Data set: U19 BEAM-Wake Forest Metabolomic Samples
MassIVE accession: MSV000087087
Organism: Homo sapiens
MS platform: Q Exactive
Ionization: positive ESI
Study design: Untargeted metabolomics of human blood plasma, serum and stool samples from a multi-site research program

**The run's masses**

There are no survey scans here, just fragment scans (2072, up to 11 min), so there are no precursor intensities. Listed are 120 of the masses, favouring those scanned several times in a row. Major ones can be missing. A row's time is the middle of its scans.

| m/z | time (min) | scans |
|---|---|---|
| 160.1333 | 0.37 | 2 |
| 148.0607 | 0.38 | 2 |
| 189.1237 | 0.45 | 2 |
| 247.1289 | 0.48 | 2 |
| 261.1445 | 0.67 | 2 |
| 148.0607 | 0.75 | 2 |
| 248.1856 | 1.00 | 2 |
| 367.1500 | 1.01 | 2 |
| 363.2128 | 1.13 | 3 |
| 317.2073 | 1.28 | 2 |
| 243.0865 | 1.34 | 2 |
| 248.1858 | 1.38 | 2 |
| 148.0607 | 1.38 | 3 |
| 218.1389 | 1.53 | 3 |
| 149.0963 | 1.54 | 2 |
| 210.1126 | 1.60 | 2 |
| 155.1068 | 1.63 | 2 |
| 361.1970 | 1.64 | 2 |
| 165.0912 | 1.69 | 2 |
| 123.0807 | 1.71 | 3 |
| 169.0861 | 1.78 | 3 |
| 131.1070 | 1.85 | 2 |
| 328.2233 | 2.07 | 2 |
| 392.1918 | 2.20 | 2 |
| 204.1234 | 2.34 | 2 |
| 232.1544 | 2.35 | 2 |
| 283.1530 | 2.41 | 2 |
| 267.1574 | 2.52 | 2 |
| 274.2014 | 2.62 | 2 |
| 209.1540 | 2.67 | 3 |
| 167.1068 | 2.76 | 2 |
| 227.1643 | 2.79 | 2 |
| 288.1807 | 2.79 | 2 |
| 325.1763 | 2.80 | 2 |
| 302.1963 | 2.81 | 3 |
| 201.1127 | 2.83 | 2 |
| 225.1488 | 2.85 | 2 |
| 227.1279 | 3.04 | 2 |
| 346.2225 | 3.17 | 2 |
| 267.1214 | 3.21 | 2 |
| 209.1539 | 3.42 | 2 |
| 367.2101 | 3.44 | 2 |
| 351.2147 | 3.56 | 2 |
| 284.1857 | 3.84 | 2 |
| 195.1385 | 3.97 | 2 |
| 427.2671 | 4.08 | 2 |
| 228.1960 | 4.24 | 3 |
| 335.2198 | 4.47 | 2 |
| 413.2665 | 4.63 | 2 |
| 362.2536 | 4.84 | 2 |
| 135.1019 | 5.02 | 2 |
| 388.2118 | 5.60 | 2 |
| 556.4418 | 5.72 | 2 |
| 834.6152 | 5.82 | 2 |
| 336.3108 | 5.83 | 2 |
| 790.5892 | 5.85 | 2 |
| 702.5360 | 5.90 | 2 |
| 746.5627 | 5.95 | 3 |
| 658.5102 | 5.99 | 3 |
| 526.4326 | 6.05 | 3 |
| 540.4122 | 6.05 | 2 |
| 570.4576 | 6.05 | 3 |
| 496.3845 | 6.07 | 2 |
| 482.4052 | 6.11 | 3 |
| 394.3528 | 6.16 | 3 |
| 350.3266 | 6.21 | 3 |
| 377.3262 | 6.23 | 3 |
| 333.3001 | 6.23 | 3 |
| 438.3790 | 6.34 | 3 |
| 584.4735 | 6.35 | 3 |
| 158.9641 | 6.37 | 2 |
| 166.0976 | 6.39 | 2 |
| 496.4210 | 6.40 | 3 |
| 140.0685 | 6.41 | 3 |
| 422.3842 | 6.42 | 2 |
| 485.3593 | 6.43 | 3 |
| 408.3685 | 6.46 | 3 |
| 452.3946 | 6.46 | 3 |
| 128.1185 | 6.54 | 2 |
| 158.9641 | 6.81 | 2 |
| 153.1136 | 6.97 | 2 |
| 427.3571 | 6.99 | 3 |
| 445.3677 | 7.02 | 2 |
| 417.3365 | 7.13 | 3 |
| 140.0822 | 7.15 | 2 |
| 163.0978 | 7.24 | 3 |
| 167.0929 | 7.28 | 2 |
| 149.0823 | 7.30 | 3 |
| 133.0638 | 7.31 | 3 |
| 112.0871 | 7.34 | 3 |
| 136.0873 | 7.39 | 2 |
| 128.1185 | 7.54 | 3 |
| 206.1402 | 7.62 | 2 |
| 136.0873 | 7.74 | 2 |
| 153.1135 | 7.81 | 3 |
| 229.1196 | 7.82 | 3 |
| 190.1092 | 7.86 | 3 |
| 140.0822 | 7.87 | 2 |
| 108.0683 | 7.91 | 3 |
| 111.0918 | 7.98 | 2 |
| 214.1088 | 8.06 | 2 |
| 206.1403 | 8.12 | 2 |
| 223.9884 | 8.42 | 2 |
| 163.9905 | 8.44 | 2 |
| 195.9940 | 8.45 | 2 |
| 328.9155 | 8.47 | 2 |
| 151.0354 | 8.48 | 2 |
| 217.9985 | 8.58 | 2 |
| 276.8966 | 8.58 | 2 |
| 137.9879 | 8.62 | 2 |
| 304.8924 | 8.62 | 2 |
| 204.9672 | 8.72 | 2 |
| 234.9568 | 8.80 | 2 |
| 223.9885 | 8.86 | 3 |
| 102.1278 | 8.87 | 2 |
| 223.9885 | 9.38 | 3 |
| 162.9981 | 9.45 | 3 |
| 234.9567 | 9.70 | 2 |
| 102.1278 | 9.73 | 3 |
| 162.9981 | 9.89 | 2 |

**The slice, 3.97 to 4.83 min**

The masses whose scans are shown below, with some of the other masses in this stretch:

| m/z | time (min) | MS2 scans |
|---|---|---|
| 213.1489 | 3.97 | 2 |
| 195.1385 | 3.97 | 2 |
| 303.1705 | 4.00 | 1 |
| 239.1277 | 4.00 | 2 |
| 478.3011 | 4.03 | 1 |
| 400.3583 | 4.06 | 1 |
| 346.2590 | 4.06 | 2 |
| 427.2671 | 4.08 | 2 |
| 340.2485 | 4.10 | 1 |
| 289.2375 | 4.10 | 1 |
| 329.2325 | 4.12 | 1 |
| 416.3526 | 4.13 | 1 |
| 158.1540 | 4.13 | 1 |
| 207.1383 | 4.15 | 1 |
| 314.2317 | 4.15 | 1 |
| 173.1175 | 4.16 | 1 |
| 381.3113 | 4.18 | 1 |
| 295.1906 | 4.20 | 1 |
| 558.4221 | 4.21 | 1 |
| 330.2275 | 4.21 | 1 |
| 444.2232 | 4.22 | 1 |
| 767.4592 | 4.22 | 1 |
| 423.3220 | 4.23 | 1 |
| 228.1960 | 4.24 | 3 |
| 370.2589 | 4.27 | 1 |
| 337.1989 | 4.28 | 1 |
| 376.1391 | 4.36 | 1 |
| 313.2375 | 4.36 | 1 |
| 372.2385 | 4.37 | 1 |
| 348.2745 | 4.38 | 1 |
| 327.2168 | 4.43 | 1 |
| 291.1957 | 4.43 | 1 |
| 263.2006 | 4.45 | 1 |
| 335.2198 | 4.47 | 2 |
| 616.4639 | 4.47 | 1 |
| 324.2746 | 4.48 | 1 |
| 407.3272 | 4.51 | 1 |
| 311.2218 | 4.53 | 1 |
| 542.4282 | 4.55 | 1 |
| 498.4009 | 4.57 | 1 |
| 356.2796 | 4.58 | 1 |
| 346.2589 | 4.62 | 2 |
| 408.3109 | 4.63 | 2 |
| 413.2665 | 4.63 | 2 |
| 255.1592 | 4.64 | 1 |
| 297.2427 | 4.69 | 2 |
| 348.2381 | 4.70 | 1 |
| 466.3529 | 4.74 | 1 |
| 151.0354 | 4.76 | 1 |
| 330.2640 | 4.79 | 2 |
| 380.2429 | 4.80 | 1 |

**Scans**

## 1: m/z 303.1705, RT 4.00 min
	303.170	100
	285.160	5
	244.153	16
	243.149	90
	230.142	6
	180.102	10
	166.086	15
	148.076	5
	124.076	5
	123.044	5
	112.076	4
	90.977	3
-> Ion formula C17H23N2O3+; adduct and structure open. Confidence 0.99. Class: Tetrapyrroles and derivatives.
Annotated peaks: m/z 112.076 C6H10NO+ (C11H13NO2 lost) | m/z 123.044 C7H7O2+ (C10H16N2O lost) | m/z 124.076 C7H10NO+ (C10H13NO2 lost) | m/z 148.076 C9H10NO+ (C8H13NO2 lost) | m/z 166.086 C9H12NO2+ (C8H11NO lost) | m/z 180.102 C10H14NO2+ (C7H9NO lost) | m/z 243.149 C15H19N2O+ (C2H4O2 lost) | m/z 285.160 C17H21N2O2+ (H2O lost) | m/z 303.170 C17H23N2O3+ (precursor)

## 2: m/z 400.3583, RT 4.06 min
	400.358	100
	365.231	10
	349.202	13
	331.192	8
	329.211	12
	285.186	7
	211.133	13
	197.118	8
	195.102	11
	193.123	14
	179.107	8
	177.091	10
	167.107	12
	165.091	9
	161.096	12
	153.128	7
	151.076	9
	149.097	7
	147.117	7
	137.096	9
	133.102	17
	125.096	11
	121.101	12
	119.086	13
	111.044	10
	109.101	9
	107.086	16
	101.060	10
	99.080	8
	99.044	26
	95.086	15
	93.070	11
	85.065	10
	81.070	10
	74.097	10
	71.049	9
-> Fragments with one fitting formula: 153.128 C10H17O+, 149.097 C10H13O+, 147.117 C11H15+, 137.096 C9H13O+, 133.102 C10H13+, 125.096 C8H13O+, 121.101 C9H13+, 119.086 C9H11+, 111.044 C6H7O2+, 109.101 C8H13+, 107.086 C8H11+, 101.060 C5H9O2+, 99.080 C6H11O+, 99.044 C5H7O2+, 95.086 C7H11+, 93.070 C7H9+, 85.065 C5H9O+, 81.070 C6H9+, 74.097 C4H12N+, 71.049 C4H7O+. No confident formula. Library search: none.

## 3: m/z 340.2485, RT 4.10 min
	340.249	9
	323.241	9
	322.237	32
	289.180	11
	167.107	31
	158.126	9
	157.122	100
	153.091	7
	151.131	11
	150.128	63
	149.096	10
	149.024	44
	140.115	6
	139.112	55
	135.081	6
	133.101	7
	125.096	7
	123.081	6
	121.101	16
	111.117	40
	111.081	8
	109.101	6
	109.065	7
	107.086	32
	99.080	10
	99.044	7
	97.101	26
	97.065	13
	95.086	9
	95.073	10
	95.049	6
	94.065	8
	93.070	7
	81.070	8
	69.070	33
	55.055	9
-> Ion formula C19H34NO4+; adduct and structure open. Confidence 0.99.
Annotated peaks: m/z 55.055 C4H7+ | m/z 69.070 C5H9+ | m/z 81.070 C6H9+ | m/z 93.070 C7H9+ | m/z 95.049 C6H7O+ | m/z 95.086 C7H11+ | m/z 97.065 C6H9O+ | m/z 97.101 C7H13+ | m/z 99.044 C5H7O2+ | m/z 99.080 C6H11O+ | m/z 107.086 C8H11+ | m/z 109.065 C7H9O+ | m/z 109.101 C8H13+ | m/z 111.081 C7H11O+ | m/z 111.117 C8H15+ | m/z 121.101 C9H13+ | m/z 123.081 C8H11O+ | m/z 125.096 C8H13O+ | m/z 133.101 C10H13+ | m/z 135.081 C9H11O+ | m/z 139.112 C9H15O+ | m/z 149.024 C8H5O3+ | m/z 149.096 C10H13O+ (C9H21NO3 lost) | m/z 150.128 C10H16N+ (C9H18O4 lost) | m/z 153.091 C9H13O2+ (C10H21NO2 lost) | m/z 157.122 C9H17O2+ (C10H17NO2 lost) | m/z 167.107 C10H15O2+ (C9H19NO2 lost) | m/z 322.237 C19H32NO3+ (H2O lost) | m/z 340.249 C19H34NO4+ (precursor)

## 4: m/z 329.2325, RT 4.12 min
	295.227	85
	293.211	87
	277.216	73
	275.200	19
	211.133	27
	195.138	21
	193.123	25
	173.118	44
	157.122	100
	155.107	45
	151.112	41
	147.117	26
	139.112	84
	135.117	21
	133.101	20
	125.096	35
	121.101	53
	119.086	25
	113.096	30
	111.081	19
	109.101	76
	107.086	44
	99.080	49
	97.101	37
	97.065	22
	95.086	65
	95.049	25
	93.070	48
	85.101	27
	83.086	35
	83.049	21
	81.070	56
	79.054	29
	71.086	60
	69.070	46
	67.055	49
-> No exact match. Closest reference: FA 18:3;O ([M+H]+ 295.2268), shifted by +34.0055 (+H2O2). So [M+H]+ of C18H32O5. The scaffold is a hypothesis.
Annotated peaks: m/z 67.055 C5H7+ | m/z 69.070 C5H9+ | m/z 71.086 C5H11+ | m/z 79.054 C6H7+ | m/z 81.070 C6H9+ | m/z 83.049 C5H7O+ | m/z 83.086 C6H11+ | m/z 85.101 C6H13+ | m/z 93.070 C7H9+ | m/z 95.049 C6H7O+ | m/z 95.086 C7H11+ | m/z 97.065 C6H9O+ | m/z 97.101 C7H13+ | m/z 99.080 C6H11O+ | m/z 107.086 C8H11+ | m/z 109.101 C8H13+ | m/z 113.096 C7H13O+ | m/z 119.086 C9H11+ | m/z 121.101 C9H13+ | m/z 125.096 C8H13O+ | m/z 133.101 C10H13+ | m/z 135.117 C10H15+ (C8H18O5 lost) | m/z 147.117 C11H15+ | m/z 151.112 C10H15O+ (C8H18O4 lost) | m/z 155.107 C9H15O2+ (C9H18O3 lost) | m/z 157.122 C9H17O2+ (C9H16O3 lost) | m/z 195.138 C12H19O2+ (C6H14O3 lost)

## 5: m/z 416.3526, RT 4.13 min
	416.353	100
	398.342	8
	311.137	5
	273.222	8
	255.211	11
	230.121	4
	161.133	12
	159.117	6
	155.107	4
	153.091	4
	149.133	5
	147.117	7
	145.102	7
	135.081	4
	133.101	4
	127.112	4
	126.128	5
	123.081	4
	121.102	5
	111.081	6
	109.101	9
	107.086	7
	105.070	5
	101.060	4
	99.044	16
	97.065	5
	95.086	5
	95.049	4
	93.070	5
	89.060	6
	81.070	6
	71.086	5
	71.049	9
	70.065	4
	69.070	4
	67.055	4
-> [M+H]+ of C27H45NO2: Tomatidine, CC1CCC2(NC1)OC1CC3C4CCC5CC(O)CCC5(C)C4CCC3(C)C1C2C, or an isomer much like it. Confidence 0.93.
Annotated peaks: m/z 67.055 C5H7+ | m/z 69.070 C5H9+ | m/z 70.065 C4H8N+ | m/z 71.049 C4H7O+ | m/z 71.086 C5H11+ | m/z 81.070 C6H9+ | m/z 93.070 C7H9+ | m/z 95.049 C6H7O+ | m/z 95.086 C7H11+ | m/z 97.065 C6H9O+ | m/z 99.044 C5H7O2+ | m/z 101.060 C5H9O2+ | m/z 105.070 C8H9+ | m/z 107.086 C8H11+ | m/z 109.101 C8H13+ | m/z 111.081 C7H11O+ | m/z 121.102 C9H13+ | m/z 123.081 C8H11O+ | m/z 126.128 C8H16N+ | m/z 127.112 C8H15O+ | m/z 133.101 C10H13+ | m/z 135.081 C9H11O+ | m/z 145.102 C11H13+ | m/z 147.117 C11H15+ | m/z 149.133 C11H17+ | m/z 153.091 C9H13O2+ | m/z 155.107 C9H15O2+ | m/z 159.117 C12H15+ | m/z 161.133 C12H17+ | m/z 255.211 C19H27+ (C8H19NO2 lost) | m/z 273.222 C19H29O+ (C8H17NO lost) | m/z 398.342 C27H44NO+ (H2O lost) | m/z 416.353 C27H46NO2+ (precursor)
Chance of each structure for C27H45NO2 [M+H]+: Tomatidine, CC1CCC2(NC1)OC1CC3C4CCC5CC(O)CCC5(C)C4CCC3(C)C1C2C 0.46 | CC1=C(CCC(C)CN)OC2CC3C4CCC5CC(O)CCC5(C)C4CCC3(C)C12 0.17 | Jurubidine, CC1CCC2(OC1)OC1CC3C4CCC5CC(N)CCC5(C)C4CCC3(C)C1C2C 0.05 | not listed 0.32

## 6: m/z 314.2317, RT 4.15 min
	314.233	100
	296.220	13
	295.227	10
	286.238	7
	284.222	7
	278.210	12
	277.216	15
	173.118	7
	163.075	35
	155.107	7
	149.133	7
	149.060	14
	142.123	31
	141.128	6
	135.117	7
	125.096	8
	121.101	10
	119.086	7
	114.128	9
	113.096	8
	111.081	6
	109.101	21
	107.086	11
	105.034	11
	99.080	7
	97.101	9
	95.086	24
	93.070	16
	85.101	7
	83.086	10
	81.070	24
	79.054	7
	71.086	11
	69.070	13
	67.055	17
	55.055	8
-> Tentative composition C17H32NO4+. Confidence 0.79.
Annotated peaks: m/z 55.055 C4H7+ | m/z 67.055 C5H7+ | m/z 69.070 C5H9+ | m/z 71.086 C5H11+ | m/z 79.054 C6H7+ | m/z 81.070 C6H9+ | m/z 83.086 C6H11+ | m/z 85.101 C6H13+ | m/z 93.070 C7H9+ | m/z 95.086 C7H11+ | m/z 97.101 C7H13+ | m/z 99.080 C6H11O+ | m/z 105.034 C7H5O+ | m/z 107.086 C8H11+ | m/z 109.101 C8H13+ | m/z 111.081 C7H11O+ | m/z 113.096 C7H13O+ | m/z 114.128 C7H16N+ | m/z 119.086 C9H11+ | m/z 121.101 C9H13+ (C8H19NO4 lost) | m/z 125.096 C8H13O+ (C9H19NO3 lost) | m/z 135.117 C10H15+ (C7H17NO4 lost) | m/z 141.128 C9H17O+ (C8H15NO3 lost) | m/z 142.123 C8H16NO+ (C9H16O3 lost) | m/z 149.060 C9H9O2+ | m/z 149.133 C11H17+ (C6H15NO4 lost) | m/z 155.107 C9H15O2+ (C8H17NO2 lost) | m/z 163.075 C10H11O2+ | m/z 173.118 C9H17O3+ (C8H15NO lost) | m/z 284.222 C16H30NO3+ (CH2O lost) | m/z 286.238 C16H32NO3+ (CO lost) | m/z 314.233 C17H32NO4+ (precursor)

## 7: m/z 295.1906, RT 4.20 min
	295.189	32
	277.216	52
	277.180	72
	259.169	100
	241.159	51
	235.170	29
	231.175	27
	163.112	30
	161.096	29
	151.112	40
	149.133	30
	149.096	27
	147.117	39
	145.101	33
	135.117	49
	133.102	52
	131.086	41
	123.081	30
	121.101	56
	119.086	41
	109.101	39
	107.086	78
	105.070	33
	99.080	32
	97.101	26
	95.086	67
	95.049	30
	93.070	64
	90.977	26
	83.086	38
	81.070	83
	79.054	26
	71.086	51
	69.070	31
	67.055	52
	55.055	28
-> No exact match. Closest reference: FA 18:2;O3 ([M+H-H2O]+ 311.2217), shifted by -16.0313 (-CH4). Ion formula C17H27O4+. Treat the relationship as a lead only.
Annotated peaks: m/z 55.055 C4H7+ | m/z 67.055 C5H7+ | m/z 69.070 C5H9+ | m/z 79.054 C6H7+ | m/z 81.070 C6H9+ | m/z 83.086 C6H11+ | m/z 93.070 C7H9+ | m/z 95.049 C6H7O+ | m/z 95.086 C7H11+ | m/z 97.101 C7H13+ (C10H14O4 lost) | m/z 105.070 C8H9+ (C9H18O4 lost) | m/z 107.086 C8H11+ (C9H16O4 lost) | m/z 109.101 C8H13+ (C9H14O4 lost) | m/z 119.086 C9H11+ (C8H16O4 lost) | m/z 121.101 C9H13+ (C8H14O4 lost) | m/z 123.081 C8H11O+ (C9H16O3 lost) | m/z 131.086 C10H11+ (C7H16O4 lost) | m/z 133.102 C10H13+ (C7H14O4 lost) | m/z 135.117 C10H15+ (C7H12O4 lost) | m/z 145.101 C11H13+ (C6H14O4 lost) | m/z 147.117 C11H15+ (C6H12O4 lost) | m/z 149.096 C10H13O+ (C7H14O3 lost) | m/z 149.133 C11H17+ (C6H10O4 lost) | m/z 151.112 C10H15O+ (C7H12O3 lost) | m/z 161.096 C11H13O+ (C6H14O3 lost) | m/z 163.112 C11H15O+ (C6H12O3 lost) | m/z 235.170 C15H23O2+ (C2H4O2 lost) | m/z 241.159 C17H21O+ (3 H2O lost) | m/z 259.169 C17H23O2+ (2 H2O lost) | m/z 277.180 C17H25O3+ (H2O lost) | m/z 295.189 C17H27O4+ (precursor)

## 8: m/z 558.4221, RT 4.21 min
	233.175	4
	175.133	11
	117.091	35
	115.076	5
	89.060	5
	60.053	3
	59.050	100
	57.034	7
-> C27H56O10, seen as [M+NH4]+; assigned to PPG (9), CC(O)COC(C)COC(C)COC(C)COC(C)COC(C)COC(C)COC(C)COC(C)CO. Confidence 0.96. Class: Organooxygen compounds.
Annotated peaks: m/z 57.034 C3H5O+ | m/z 59.050 C3H7O+ | m/z 89.060 C4H9O2+ from *COC(C)CO | m/z 115.076 C6H11O2+ | m/z 117.091 C6H13O2+ | m/z 175.133 C9H19O3+ | m/z 233.175 C12H25O4+
Chance of each structure for C27H56O10 [M+NH4]+: PPG (9), CC(O)COC(C)COC(C)COC(C)COC(C)COC(C)COC(C)COC(C)COC(C)CO 0.96 | not listed 0.04

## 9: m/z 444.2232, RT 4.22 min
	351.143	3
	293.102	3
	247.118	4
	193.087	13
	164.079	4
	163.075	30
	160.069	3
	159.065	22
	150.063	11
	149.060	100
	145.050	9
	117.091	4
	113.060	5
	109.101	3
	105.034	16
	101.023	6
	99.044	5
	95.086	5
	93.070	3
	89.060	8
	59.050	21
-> C21H34NO9+; most likely C21H30O9 as [M+NH4]+. No structure assigned. Confidence 0.96. Class: Benzene and substituted derivatives.
Annotated peaks: m/z 59.050 C3H7O+ | m/z 89.060 C4H9O2+ | m/z 95.086 C7H11+ | m/z 99.044 C5H7O2+ | m/z 101.023 C4H5O3+ | m/z 105.034 C7H5O+ | m/z 113.060 C6H9O2+ | m/z 117.091 C6H13O2+ | m/z 145.050 C6H9O4+ | m/z 149.060 C9H9O2+ | m/z 159.065 C7H11O4+ | m/z 163.075 C10H11O2+ | m/z 193.087 C11H13O3+ | m/z 247.118 C11H19O6+ (C10H15NO3 lost)

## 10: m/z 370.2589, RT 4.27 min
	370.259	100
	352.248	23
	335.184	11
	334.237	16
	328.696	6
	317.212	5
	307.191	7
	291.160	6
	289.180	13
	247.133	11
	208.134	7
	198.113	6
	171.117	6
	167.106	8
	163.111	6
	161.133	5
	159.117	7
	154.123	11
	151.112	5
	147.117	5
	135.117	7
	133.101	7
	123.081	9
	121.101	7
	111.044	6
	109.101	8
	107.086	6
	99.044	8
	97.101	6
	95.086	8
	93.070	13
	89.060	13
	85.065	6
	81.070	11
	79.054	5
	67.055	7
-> Ion formula C20H36NO5+; adduct and structure open. Confidence 0.99.
Annotated peaks: m/z 67.055 C5H7+ | m/z 79.054 C6H7+ | m/z 81.070 C6H9+ | m/z 85.065 C5H9O+ | m/z 93.070 C7H9+ | m/z 95.086 C7H11+ | m/z 97.101 C7H13+ | m/z 99.044 C5H7O2+ | m/z 107.086 C8H11+ | m/z 109.101 C8H13+ | m/z 111.044 C6H7O2+ | m/z 121.101 C9H13+ | m/z 123.081 C8H11O+ | m/z 133.101 C10H13+ | m/z 135.117 C10H15+ | m/z 147.117 C11H15+ | m/z 151.112 C10H15O+ | m/z 154.123 C9H16NO+ | m/z 159.117 C12H15+ | m/z 161.133 C12H17+ | m/z 163.111 C11H15O+ | m/z 167.106 C10H15O2+ | m/z 171.117 C13H15+ | m/z 198.113 C10H16NO3+ (C10H20O2 lost) | m/z 208.134 C12H18NO2+ (C8H18O3 lost) | m/z 289.180 C18H25O3+ | m/z 307.191 C18H27O4+ | m/z 317.212 C20H29O3+ (2 H2O + NH3 lost) | m/z 334.237 C20H32NO3+ (2 H2O lost) | m/z 352.248 C20H34NO4+ (H2O lost) | m/z 370.259 C20H36NO5+ (precursor)

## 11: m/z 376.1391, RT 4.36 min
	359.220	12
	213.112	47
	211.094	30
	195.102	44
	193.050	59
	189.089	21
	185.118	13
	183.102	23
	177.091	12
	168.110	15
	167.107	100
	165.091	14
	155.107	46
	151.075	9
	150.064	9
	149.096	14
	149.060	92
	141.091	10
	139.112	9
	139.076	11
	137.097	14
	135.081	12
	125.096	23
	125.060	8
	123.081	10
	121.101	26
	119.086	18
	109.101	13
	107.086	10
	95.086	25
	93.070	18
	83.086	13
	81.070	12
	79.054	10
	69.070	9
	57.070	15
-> Tentative composition C19H22NO7+. Another ion of the same compound would help confirm this. Confidence 0.68.
Annotated peaks: m/z 57.070 C4H9+ | m/z 69.070 C5H9+ | m/z 79.054 C6H7+ | m/z 81.070 C6H9+ | m/z 83.086 C6H11+ | m/z 93.070 C7H9+ | m/z 95.086 C7H11+ | m/z 107.086 C8H11+ | m/z 109.101 C8H13+ | m/z 119.086 C9H11+ | m/z 121.101 C9H13+ | m/z 123.081 C8H11O+ | m/z 125.060 C7H9O2+ | m/z 125.096 C8H13O+ | m/z 135.081 C9H11O+ | m/z 137.097 C9H13O+ | m/z 139.076 C8H11O2+ | m/z 139.112 C9H15O+ | m/z 141.091 C8H13O2+ | m/z 149.060 C9H9O2+ | m/z 149.096 C10H13O+ | m/z 151.075 C9H11O2+ | m/z 155.107 C9H15O2+ | m/z 165.091 C10H13O2+ | m/z 167.107 C10H15O2+ | m/z 177.091 C11H13O2+ (C8H9NO5 lost) | m/z 183.102 C10H15O3+ (C9H7NO4 lost) | m/z 185.118 C10H17O3+ (C9H5NO4 lost) | m/z 193.050 C10H9O4+ (C9H13NO3 lost) | m/z 195.102 C11H15O3+ (C8H7NO4 lost) | m/z 213.112 C11H17O4+ (C8H5NO3 lost)

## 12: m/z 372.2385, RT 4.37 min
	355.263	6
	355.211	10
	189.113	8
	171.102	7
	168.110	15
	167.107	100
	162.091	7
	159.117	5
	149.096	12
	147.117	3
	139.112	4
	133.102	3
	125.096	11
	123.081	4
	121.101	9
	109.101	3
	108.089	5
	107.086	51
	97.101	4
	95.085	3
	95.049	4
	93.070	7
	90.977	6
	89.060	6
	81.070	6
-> Ion formula C19H34NO6+; adduct and structure open. Confidence 0.99.
Annotated peaks: m/z 81.070 C6H9+ | m/z 89.060 C4H9O2+ | m/z 93.070 C7H9+ | m/z 97.101 C7H13+ | m/z 107.086 C8H11+ | m/z 121.101 C9H13+ | m/z 123.081 C8H11O+ | m/z 125.096 C8H13O+ | m/z 149.096 C10H13O+ | m/z 159.117 C12H15+ | m/z 162.091 C10H12NO+ | m/z 167.107 C10H15O2+ | m/z 171.102 C9H15O3+ | m/z 189.113 C9H17O4+ (C10H17NO2 lost) | m/z 355.211 C19H31O6+ (NH3 lost)

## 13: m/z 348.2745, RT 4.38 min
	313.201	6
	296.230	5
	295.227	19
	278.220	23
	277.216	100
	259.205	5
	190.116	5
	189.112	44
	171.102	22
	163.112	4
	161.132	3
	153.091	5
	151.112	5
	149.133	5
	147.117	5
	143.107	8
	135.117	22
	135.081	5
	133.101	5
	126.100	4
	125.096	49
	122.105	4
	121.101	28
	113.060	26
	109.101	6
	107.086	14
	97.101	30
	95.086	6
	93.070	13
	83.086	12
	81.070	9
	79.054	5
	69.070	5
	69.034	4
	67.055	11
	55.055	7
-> C18H38NO5+; most likely C18H34O5 as [M+NH4]+. No structure assigned. Confidence 0.95.
Annotated peaks: m/z 55.055 C4H7+ | m/z 67.055 C5H7+ | m/z 69.070 C5H9+ | m/z 79.054 C6H7+ | m/z 81.070 C6H9+ | m/z 83.086 C6H11+ | m/z 93.070 C7H9+ | m/z 95.086 C7H11+ | m/z 97.101 C7H13+ | m/z 107.086 C8H11+ | m/z 109.101 C8H13+ | m/z 113.060 C6H9O2+ | m/z 121.101 C9H13+ | m/z 125.096 C8H13O+ | m/z 133.101 C10H13+ | m/z 135.081 C9H11O+ | m/z 135.117 C10H15+ | m/z 143.107 C8H15O2+ | m/z 147.117 C11H15+ | m/z 149.133 C11H17+ | m/z 151.112 C10H15O+ | m/z 153.091 C9H13O2+ | m/z 171.102 C9H15O3+ | m/z 189.112 C9H17O4+ (C9H21NO lost) | m/z 259.205 C18H27O+ | m/z 277.216 C18H29O2+ | m/z 295.227 C18H31O3+ (2 H2O + NH3 lost)

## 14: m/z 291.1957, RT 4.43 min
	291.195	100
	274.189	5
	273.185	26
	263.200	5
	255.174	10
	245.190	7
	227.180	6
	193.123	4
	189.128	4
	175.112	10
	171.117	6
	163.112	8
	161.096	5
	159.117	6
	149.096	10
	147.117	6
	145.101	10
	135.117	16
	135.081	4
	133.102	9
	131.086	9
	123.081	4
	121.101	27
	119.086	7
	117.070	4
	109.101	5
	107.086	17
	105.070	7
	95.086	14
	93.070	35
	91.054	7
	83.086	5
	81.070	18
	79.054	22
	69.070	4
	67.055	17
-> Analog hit: FA 18:3;O | [M+H-H2O]+ | delta +13.9793 | +O -H2. Ion formula C18H27O3+. Reads as CH2 oxidized to a carbonyl. The link is tentative.
Annotated peaks: m/z 67.055 C5H7+ | m/z 69.070 C5H9+ | m/z 79.054 C6H7+ | m/z 81.070 C6H9+ | m/z 83.086 C6H11+ | m/z 91.054 C7H7+ | m/z 93.070 C7H9+ (C11H18O3 lost) | m/z 95.086 C7H11+ (C11H16O3 lost) | m/z 105.070 C8H9+ (C10H18O3 lost) | m/z 107.086 C8H11+ (C10H16O3 lost) | m/z 109.101 C8H13+ (C10H14O3 lost) | m/z 117.070 C9H9+ (C9H18O3 lost) | m/z 119.086 C9H11+ (C9H16O3 lost) | m/z 121.101 C9H13+ (C9H14O3 lost) | m/z 123.081 C8H11O+ (C10H16O2 lost) | m/z 131.086 C10H11+ (C8H16O3 lost) | m/z 133.102 C10H13+ (C8H14O3 lost) | m/z 135.081 C9H11O+ (C9H16O2 lost) | m/z 135.117 C10H15+ (C8H12O3 lost) | m/z 145.101 C11H13+ (C7H14O3 lost) | m/z 147.117 C11H15+ (C7H12O3 lost) | m/z 149.096 C10H13O+ (C8H14O2 lost) | m/z 159.117 C12H15+ (C6H12O3 lost) | m/z 161.096 C11H13O+ (C7H14O2 lost) | m/z 163.112 C11H15O+ (C7H12O2 lost) | m/z 171.117 C13H15+ (C5H12O3 lost) | m/z 175.112 C12H15O+ (C6H12O2 lost) | m/z 189.128 C13H17O+ (C5H10O2 lost) | m/z 255.174 C18H23O+ (2 H2O lost) | m/z 273.185 C18H25O2+ (H2O lost) | m/z 291.195 C18H27O3+ (precursor)

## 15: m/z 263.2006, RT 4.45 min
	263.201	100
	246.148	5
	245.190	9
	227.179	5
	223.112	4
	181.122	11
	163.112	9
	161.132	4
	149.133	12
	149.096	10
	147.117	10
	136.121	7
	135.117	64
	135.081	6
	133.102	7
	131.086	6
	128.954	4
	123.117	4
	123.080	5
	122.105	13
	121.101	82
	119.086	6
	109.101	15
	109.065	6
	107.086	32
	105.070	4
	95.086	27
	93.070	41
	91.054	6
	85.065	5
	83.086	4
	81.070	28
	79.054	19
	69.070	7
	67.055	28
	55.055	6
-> Ion formula C17H27O2+; adduct and structure open. Confidence 1.00.
Annotated peaks: m/z 55.055 C4H7+ | m/z 67.055 C5H7+ (C12H20O2 lost) | m/z 69.070 C5H9+ (C12H18O2 lost) | m/z 79.054 C6H7+ (C11H20O2 lost) | m/z 81.070 C6H9+ (C11H18O2 lost) | m/z 83.086 C6H11+ (C11H16O2 lost) | m/z 85.065 C5H9O+ (C12H18O lost) | m/z 91.054 C7H7+ (C10H20O2 lost) | m/z 93.070 C7H9+ (C10H18O2 lost) | m/z 95.086 C7H11+ (C10H16O2 lost) | m/z 105.070 C8H9+ (C9H18O2 lost) | m/z 107.086 C8H11+ (C9H16O2 lost) | m/z 109.065 C7H9O+ (C10H18O lost) | m/z 109.101 C8H13+ (C9H14O2 lost) | m/z 119.086 C9H11+ (C8H16O2 lost) | m/z 121.101 C9H13+ (C8H14O2 lost) | m/z 123.080 C8H11O+ (C9H16O lost) | m/z 123.117 C9H15+ (C8H12O2 lost) | m/z 131.086 C10H11+ (C7H16O2 lost) | m/z 133.102 C10H13+ (C7H14O2 lost) | m/z 135.081 C9H11O+ (C8H16O lost) | m/z 135.117 C10H15+ (C7H12O2 lost) | m/z 147.117 C11H15+ (C6H12O2 lost) | m/z 149.096 C10H13O+ (C7H14O lost) | m/z 149.133 C11H17+ (C6H10O2 lost) | m/z 161.132 C12H17+ (C5H10O2 lost) | m/z 163.112 C11H15O+ (C6H12O lost) | m/z 181.122 C11H17O2+ (C6H10 lost) | m/z 227.179 C17H23+ (2 H2O lost) | m/z 245.190 C17H25O+ (H2O lost) | m/z 263.201 C17H27O2+ (precursor)

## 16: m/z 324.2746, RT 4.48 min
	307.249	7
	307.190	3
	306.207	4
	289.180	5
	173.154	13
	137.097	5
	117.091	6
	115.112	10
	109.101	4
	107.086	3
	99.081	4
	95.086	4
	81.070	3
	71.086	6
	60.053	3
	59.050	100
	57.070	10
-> C16H38NO5+; most likely C16H34O5 as [M+NH4]+. No structure assigned. Confidence 0.96. Class: Organooxygen compounds.
Annotated peaks: m/z 57.070 C4H9+ | m/z 59.050 C3H7O+ | m/z 71.086 C5H11+ | m/z 95.086 C7H11+ | m/z 115.112 C7H15O+ | m/z 117.091 C6H13O2+ | m/z 137.097 C9H13O+ | m/z 173.154 C10H21O2+ | m/z 307.249 C16H35O5+ (NH3 lost)

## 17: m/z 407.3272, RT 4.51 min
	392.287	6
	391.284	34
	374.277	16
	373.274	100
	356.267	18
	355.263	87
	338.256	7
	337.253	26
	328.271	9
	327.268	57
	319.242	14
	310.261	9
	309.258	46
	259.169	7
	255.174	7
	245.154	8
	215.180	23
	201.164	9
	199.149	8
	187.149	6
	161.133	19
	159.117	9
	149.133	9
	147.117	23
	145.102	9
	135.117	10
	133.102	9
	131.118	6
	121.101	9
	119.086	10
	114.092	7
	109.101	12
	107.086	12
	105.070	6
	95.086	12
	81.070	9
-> Fragments with one fitting formula: 161.133 C12H17+, 159.117 C12H15+, 149.133 C11H17+, 147.117 C11H15+, 145.102 C11H13+, 135.117 C10H15+, 133.102 C10H13+, 131.118 C6H15N2O+, 121.101 C9H13+, 119.086 C9H11+, 114.092 C6H12NO+, 109.101 C8H13+, 107.086 C8H11+, 105.070 C8H9+, 95.086 C7H11+, 81.070 C6H9+. Candidate ion formulas, none certain: C24H43N2O3+, score 0.10. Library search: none.

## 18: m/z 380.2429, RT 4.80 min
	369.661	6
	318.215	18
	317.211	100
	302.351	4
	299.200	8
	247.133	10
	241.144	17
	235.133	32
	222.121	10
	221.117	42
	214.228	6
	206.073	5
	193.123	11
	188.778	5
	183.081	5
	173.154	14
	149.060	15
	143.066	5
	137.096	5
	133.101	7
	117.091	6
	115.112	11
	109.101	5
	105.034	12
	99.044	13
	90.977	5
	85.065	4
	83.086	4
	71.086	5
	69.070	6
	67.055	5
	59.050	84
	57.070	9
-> C21H34NO5+; most likely C21H30O5 as [M+NH4]+. No structure assigned. Confidence 0.85. Class: Prenol lipids. A better scan would help confirm this.
Annotated peaks: m/z 57.070 C4H9+ | m/z 59.050 C3H7O+ | m/z 67.055 C5H7+ | m/z 69.070 C5H9+ | m/z 71.086 C5H11+ | m/z 83.086 C6H11+ | m/z 85.065 C5H9O+ | m/z 99.044 C5H7O2+ | m/z 105.034 C7H5O+ | m/z 109.101 C8H13+ | m/z 115.112 C7H15O+ | m/z 117.091 C6H13O2+ | m/z 133.101 C10H13+ | m/z 137.096 C9H13O+ | m/z 149.060 C9H9O2+ | m/z 173.154 C10H21O2+ | m/z 183.081 C13H11O+ | m/z 193.123 C12H17O2+ (C9H17NO3 lost) | m/z 221.117 C13H17O3+ (C8H17NO2 lost) | m/z 235.133 C14H19O3+ (C7H15NO2 lost) | m/z 241.144 C13H21O4+ (C8H13NO lost) | m/z 247.133 C15H19O3+ (C6H15NO2 lost) | m/z 299.200 C20H27O2+ | m/z 317.211 C20H29O3+ (CH5NO2 lost)

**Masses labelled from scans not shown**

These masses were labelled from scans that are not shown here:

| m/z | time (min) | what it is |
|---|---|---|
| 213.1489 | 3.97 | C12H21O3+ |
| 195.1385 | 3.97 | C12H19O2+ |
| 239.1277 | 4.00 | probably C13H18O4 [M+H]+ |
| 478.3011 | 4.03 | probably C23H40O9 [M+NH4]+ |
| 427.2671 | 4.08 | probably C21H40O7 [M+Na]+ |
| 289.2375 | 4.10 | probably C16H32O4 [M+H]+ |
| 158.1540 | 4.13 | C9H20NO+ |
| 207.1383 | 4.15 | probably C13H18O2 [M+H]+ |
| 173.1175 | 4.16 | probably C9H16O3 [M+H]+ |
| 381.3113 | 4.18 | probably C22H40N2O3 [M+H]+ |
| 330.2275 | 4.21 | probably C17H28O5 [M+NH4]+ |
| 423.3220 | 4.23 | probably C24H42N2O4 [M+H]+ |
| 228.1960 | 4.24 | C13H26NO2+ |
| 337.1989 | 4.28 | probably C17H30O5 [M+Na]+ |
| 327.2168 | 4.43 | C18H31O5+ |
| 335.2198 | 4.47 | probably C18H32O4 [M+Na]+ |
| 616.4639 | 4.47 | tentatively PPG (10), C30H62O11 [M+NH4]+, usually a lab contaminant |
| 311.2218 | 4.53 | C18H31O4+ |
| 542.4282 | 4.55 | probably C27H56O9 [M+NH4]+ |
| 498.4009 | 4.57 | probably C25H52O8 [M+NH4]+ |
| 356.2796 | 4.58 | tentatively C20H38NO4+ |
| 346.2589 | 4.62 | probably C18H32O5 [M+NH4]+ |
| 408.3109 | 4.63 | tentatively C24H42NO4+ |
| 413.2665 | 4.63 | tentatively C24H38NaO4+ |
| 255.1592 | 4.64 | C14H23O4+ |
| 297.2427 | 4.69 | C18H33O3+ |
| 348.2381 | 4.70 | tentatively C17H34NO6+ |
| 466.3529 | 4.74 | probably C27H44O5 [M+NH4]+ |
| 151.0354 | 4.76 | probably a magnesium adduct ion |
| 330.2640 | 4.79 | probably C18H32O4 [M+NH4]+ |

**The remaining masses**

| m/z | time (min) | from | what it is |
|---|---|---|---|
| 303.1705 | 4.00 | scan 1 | C17H23N2O3+ |
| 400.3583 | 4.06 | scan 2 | unlabelled |
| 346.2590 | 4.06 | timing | probably [M+NH4]+ of the molecule that gives 329.2325 (C18H32O5) |
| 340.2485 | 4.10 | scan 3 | C19H34NO4+ |
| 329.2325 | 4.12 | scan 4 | probably C18H32O5 [M+H]+ |
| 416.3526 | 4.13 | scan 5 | Tomatidine or an isomer, C27H45NO2 [M+H]+ |
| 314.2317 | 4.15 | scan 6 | tentatively C17H32NO4+ |
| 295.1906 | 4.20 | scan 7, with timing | probably [M+H-H2O]+ of the molecule that gives 330.2275 (C17H28O5) |
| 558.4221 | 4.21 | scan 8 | PPG (9), C27H56O10 [M+NH4]+, usually a lab contaminant |
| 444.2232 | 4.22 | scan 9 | probably C21H30O9 [M+NH4]+ |
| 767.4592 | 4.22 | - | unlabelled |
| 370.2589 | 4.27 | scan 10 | C20H36NO5+ |
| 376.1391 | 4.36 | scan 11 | tentatively C19H22NO7+ |
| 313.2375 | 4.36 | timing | probably [M+H-H2O]+ of the molecule that gives 348.2745 (C18H34O5) |
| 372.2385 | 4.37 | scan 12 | C19H34NO6+ |
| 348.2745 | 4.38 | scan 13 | probably C18H34O5 [M+NH4]+ |
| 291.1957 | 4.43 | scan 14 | C18H27O3+ |
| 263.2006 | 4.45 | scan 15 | C17H27O2+ |
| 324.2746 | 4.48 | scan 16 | probably C16H34O5 [M+NH4]+ |
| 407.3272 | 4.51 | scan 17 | unlabelled |
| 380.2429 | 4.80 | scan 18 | probably C21H30O5 [M+NH4]+ |

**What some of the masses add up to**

- At 4.12 min, 2 masses probably come from one molecule, C18H32O5: 329.2325 [M+H]+ and 346.2590 [M+NH4]+.
- At 4.21 min, 2 masses probably come from one molecule, C17H28O5: 330.2275 [M+NH4]+ and 295.1906 [M+H-H2O]+.
- At 4.38 min, 2 masses probably come from one molecule, C18H34O5: 348.2745 [M+NH4]+ and 313.2375 [M+H-H2O]+.